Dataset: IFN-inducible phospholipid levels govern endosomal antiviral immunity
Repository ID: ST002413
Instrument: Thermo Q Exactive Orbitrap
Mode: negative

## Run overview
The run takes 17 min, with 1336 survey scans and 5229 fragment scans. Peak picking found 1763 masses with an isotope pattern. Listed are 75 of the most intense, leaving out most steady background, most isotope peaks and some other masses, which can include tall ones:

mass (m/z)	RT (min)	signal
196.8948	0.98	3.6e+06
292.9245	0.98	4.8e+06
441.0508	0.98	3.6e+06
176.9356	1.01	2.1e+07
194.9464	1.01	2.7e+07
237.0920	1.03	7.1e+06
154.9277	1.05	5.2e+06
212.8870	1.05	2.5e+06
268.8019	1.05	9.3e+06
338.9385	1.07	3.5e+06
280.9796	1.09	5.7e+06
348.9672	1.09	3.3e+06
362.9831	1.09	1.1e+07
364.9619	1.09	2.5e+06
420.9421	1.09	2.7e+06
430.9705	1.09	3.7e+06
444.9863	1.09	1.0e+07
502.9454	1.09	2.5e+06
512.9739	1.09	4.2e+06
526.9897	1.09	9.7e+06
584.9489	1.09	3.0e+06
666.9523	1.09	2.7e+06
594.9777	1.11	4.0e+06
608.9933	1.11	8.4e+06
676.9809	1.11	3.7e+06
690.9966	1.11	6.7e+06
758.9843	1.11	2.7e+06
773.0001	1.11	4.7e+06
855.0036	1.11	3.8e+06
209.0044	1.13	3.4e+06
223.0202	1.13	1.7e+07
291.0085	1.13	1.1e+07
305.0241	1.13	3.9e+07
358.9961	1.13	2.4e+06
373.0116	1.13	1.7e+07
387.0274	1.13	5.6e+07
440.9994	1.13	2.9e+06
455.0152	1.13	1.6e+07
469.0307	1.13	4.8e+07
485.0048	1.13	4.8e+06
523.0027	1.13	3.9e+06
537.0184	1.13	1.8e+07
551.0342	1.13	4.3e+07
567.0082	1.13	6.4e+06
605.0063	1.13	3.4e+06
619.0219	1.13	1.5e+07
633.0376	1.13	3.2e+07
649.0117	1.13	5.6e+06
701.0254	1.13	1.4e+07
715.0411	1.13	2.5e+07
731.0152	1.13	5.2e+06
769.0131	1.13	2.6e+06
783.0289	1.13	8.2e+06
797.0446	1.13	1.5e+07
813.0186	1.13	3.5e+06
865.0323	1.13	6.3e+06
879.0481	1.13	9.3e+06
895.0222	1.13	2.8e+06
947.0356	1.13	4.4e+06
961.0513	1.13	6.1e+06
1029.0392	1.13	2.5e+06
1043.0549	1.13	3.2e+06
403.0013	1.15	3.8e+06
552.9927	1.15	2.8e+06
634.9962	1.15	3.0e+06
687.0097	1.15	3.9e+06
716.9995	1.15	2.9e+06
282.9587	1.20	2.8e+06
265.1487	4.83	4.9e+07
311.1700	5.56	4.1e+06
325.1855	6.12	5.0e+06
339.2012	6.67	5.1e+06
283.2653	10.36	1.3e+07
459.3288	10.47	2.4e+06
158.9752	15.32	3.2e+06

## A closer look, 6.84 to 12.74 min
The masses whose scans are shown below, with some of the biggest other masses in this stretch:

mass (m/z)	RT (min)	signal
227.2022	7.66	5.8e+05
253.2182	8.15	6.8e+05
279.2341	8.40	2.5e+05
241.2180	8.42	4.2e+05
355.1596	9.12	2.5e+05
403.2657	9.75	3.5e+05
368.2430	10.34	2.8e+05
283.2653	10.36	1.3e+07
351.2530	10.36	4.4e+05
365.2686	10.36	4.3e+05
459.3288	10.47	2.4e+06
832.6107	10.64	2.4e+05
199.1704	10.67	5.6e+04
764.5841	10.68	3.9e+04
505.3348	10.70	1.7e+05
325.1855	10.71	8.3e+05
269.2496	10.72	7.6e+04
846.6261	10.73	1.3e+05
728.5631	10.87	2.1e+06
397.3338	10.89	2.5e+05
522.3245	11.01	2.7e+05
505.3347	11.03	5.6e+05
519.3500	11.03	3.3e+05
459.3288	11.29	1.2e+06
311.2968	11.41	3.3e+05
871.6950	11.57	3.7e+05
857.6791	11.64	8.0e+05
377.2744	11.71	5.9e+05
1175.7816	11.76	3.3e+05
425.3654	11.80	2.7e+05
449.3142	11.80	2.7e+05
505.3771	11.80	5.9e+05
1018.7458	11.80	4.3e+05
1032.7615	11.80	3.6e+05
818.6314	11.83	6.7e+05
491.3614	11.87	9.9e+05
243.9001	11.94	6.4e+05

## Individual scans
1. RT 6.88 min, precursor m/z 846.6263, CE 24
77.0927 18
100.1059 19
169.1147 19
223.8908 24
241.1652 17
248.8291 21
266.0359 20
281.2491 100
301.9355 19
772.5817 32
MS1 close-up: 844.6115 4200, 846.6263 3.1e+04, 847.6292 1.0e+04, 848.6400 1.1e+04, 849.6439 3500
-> Likely the lipid PC 37:1 (C45H88NO8P, [M+HCOO]-).
Fragment ions: 772.5817 = C43H83NO8P-; 281.2491 = C18H33O2-

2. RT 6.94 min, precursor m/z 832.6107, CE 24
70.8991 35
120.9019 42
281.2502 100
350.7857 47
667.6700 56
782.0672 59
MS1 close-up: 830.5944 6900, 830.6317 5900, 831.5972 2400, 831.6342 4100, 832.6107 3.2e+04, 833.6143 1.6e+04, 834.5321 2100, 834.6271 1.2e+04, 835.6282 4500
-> Tentatively the lipid PC 36:1 (C44H86NO8P, [M+HCOO]-). Some main peaks are unassigned, so the spectrum may be mixed.

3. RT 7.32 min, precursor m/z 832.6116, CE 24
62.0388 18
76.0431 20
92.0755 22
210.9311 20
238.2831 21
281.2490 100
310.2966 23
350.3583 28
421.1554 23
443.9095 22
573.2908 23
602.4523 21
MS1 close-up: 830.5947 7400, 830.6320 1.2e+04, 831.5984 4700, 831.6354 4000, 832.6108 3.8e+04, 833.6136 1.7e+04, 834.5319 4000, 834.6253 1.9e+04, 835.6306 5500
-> Likely the lipid PC 36:1 (C44H86NO8P, [M+HCOO]-). A better scan would help confirm this.
Fragment ions: 602.4523 = C33H65NO6P-; 281.2490 = C18H33O2-

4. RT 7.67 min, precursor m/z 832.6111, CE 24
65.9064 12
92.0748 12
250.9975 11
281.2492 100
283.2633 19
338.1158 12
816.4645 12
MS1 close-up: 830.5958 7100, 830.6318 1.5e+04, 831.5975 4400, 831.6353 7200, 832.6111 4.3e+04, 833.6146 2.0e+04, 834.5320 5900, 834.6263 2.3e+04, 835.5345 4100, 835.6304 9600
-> Ion C45H87NO10P-, likely [M+HCOO]- of C44H86NO8P; structure open.
Fragment ions: 338.1158 = C16H21NO5P-; 283.2633 = C18H35O2-; 281.2492 = C18H33O2-

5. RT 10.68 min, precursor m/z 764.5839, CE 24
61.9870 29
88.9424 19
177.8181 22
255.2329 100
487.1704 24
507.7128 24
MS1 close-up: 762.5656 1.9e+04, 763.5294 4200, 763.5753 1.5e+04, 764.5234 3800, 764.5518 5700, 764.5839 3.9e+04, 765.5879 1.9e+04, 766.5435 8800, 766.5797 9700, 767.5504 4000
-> Tentative composition C41H83NO9P-. A better scan would help confirm this.
Fragment ions: 255.2329 = C16H31O2-

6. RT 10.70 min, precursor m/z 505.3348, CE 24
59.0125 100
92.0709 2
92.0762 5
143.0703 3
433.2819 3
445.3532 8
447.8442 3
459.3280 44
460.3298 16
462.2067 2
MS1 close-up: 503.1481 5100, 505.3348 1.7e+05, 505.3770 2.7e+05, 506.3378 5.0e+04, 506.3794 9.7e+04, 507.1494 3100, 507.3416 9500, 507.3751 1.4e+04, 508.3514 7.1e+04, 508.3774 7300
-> Mass differences fit CH2O2 to 459.3280. No formula scored well. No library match. The spectrum may be mixed.

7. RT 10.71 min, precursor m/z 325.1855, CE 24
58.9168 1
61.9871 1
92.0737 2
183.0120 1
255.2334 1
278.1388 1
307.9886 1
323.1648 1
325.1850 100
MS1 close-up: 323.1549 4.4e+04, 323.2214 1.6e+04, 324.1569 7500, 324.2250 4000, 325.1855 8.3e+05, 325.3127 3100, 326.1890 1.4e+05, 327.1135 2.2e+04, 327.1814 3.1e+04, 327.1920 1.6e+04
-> Ion formula C18H29O3S-; adduct and structure open. A better scan would help confirm this.

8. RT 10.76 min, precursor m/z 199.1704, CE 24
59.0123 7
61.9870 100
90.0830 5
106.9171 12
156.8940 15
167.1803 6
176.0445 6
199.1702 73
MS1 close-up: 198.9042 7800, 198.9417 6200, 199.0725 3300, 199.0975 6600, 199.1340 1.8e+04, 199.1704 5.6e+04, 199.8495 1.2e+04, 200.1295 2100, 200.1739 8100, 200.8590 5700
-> Reads as inorganic or metal-containing ion. The spectrum may be mixed.

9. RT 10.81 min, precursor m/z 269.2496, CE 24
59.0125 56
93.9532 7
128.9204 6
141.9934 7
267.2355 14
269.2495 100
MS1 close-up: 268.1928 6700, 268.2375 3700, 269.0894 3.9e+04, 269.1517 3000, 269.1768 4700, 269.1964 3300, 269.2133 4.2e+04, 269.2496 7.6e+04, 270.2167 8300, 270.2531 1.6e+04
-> Tentative composition C17H33O2-. The spectrum may be mixed.
Fragment ions: 269.2495 = C17H33O2- precursor; 59.0125 = C2H3O2-

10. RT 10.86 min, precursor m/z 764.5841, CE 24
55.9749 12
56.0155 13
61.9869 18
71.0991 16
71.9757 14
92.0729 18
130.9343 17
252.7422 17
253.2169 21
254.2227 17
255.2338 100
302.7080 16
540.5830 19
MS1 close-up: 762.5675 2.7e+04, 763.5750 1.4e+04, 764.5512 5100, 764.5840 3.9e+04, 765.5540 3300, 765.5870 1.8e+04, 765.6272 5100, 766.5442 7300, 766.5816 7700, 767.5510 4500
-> Ion formula C41H83NO9P-; adduct and structure open. A better scan would help confirm this.
Fragment ions: 255.2338 = C16H31O2-; 253.2169 = C16H29O2-; 92.0729 = C3H10NO2-; 56.0155 = C2H2NO-

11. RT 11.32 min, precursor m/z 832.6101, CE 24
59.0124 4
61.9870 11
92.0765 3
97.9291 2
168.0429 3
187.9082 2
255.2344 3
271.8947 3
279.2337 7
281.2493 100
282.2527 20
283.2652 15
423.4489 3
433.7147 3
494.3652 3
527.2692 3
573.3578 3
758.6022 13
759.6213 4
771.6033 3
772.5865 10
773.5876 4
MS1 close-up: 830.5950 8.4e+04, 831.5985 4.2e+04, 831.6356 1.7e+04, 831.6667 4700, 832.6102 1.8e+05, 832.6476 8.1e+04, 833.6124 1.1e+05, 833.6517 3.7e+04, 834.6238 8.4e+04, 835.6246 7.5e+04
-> Level 3: PC 18:0_18:1 | C44H86NO8P | [M+HCOO]-.
Fragment ions: 772.5865 = C43H83NO8P-; 758.6022 = C43H85NO7P-; 283.2652 = C18H35O2-; 281.2493 = C18H33O2-; 279.2337 = C18H31O2-

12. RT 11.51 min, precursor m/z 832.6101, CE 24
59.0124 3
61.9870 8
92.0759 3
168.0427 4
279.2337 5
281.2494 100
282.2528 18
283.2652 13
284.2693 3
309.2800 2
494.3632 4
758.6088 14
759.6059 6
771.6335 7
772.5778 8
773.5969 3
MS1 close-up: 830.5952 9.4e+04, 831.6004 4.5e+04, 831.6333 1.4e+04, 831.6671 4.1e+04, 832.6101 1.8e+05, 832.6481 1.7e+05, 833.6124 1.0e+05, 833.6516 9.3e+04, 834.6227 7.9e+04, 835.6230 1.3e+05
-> Ion C45H87NO10P-, likely [M+HCOO]- of C44H86NO8P; structure open.
Fragment ions: 758.6088 = C43H85NO7P-; 283.2652 = C18H35O2-; 281.2494 = C18H33O2-; 279.2337 = C18H31O2-

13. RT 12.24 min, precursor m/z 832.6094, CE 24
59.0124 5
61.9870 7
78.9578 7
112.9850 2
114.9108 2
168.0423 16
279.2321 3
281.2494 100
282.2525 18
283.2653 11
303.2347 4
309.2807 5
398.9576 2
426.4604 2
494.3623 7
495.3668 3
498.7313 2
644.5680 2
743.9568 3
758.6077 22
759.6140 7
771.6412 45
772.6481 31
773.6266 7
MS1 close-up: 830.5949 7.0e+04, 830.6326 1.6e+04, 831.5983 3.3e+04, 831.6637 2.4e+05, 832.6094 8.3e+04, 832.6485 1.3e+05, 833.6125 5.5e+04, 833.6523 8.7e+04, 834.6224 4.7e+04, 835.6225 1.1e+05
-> Lipid PC 36:1 (C44H86NO8P, [M+HCOO]-); chains and positions are not fixed.
Fragment ions: 758.6077 = C43H85NO7P-; 494.3623 = C25H53NO6P-; 309.2807 = C20H37O2-; 283.2653 = C18H35O2-; 281.2494 = C18H33O2-; 168.0423 = C4H11NO4P-; 78.9578 = O3P-

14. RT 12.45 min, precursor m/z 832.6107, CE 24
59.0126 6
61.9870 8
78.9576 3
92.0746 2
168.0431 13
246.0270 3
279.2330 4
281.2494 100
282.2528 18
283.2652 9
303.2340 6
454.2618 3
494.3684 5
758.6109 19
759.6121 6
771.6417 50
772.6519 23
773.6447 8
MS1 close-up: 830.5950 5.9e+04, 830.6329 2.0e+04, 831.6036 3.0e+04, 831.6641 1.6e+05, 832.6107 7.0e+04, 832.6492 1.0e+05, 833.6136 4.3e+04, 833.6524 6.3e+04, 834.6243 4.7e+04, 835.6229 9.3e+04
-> Ion C45H87NO10P-, likely [M+HCOO]- of C44H86NO8P; structure open.
Fragment ions: 758.6109 = C43H85NO7P-; 303.2340 = C20H31O2-; 283.2652 = C18H35O2-; 281.2494 = C18H33O2-; 168.0431 = C4H11NO4P-; 59.0126 = C2H3O2-

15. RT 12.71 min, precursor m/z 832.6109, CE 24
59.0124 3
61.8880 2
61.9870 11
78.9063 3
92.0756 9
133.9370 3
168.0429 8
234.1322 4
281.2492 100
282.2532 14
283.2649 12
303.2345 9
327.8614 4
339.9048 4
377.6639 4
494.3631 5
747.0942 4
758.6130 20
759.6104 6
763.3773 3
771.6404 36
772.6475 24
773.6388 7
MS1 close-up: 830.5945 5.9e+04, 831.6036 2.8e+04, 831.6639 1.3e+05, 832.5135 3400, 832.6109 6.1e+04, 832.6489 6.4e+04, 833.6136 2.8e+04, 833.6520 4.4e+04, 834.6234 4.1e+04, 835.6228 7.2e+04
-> Ion formula C45H87NO10P-; adduct and structure open.
Fragment ions: 494.3631 = C25H53NO6P-; 303.2345 = C20H31O2-; 283.2649 = C18H35O2-; 281.2492 = C18H33O2-; 168.0429 = C4H11NO4P-

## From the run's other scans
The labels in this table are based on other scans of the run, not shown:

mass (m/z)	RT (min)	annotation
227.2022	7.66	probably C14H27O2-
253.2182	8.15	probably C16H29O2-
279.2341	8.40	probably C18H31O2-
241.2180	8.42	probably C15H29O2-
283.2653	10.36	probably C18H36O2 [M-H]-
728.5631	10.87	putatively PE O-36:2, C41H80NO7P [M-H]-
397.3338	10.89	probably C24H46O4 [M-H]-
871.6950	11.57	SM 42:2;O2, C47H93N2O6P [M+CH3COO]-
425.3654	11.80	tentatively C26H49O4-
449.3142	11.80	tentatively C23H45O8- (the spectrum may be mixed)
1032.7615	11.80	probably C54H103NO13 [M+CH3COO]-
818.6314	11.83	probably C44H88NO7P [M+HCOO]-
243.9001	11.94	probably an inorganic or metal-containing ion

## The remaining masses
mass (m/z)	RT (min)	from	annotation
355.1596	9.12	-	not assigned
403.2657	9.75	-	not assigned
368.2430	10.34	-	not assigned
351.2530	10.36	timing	probably [M-H+HCOONa]- of the molecule that gives 283.2653 (C18H36O2)
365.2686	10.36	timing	probably [M-H+CH3COONa]- of the molecule that gives 283.2653 (C18H36O2)
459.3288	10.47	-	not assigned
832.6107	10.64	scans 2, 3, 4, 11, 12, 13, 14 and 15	likely PC 36:1, C44H86NO8P [M+HCOO]-
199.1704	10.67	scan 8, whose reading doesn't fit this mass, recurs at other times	not assigned (perhaps background, or a peak's tail)
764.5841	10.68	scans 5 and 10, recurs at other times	tentatively C41H83NO9P- (perhaps background, or a peak's tail)
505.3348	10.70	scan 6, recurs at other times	not assigned (perhaps background, or a peak's tail)
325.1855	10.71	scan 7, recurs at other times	probably C18H29O3S- (perhaps background, or a peak's tail)
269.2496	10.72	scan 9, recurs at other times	tentatively C17H33O2- (the spectrum may be mixed) (perhaps background, or a peak's tail)
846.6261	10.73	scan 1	likely PC 37:1, C45H88NO8P [M+HCOO]-
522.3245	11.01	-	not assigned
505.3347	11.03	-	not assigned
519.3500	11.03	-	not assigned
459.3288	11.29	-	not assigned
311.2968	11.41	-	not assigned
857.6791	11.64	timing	probably [M+HCOO]- of the molecule that gives 871.6950 (SM 42:2;O2)
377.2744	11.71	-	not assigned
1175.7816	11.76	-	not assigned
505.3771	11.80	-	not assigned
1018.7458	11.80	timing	probably [M+HCOO]- of the molecule that gives 1032.7615 (C54H103NO13)
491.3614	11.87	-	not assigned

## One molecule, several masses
- At 10.36 min, 3 masses probably come from one molecule, C18H36O2: 283.2653 [M-H]-, 351.2530 [M-H+HCOONa]- and 365.2686 [M-H+CH3COONa]-.
- At 11.57 min, 2 masses probably come from one molecule, SM 42:2;O2 (C47H93N2O6P): 871.6950 [M+CH3COO]- and 857.6791 [M+HCOO]-.
- At 11.80 min, 2 masses probably come from one molecule, C54H103NO13: 1032.7615 [M+CH3COO]- and 1018.7458 [M+HCOO]-.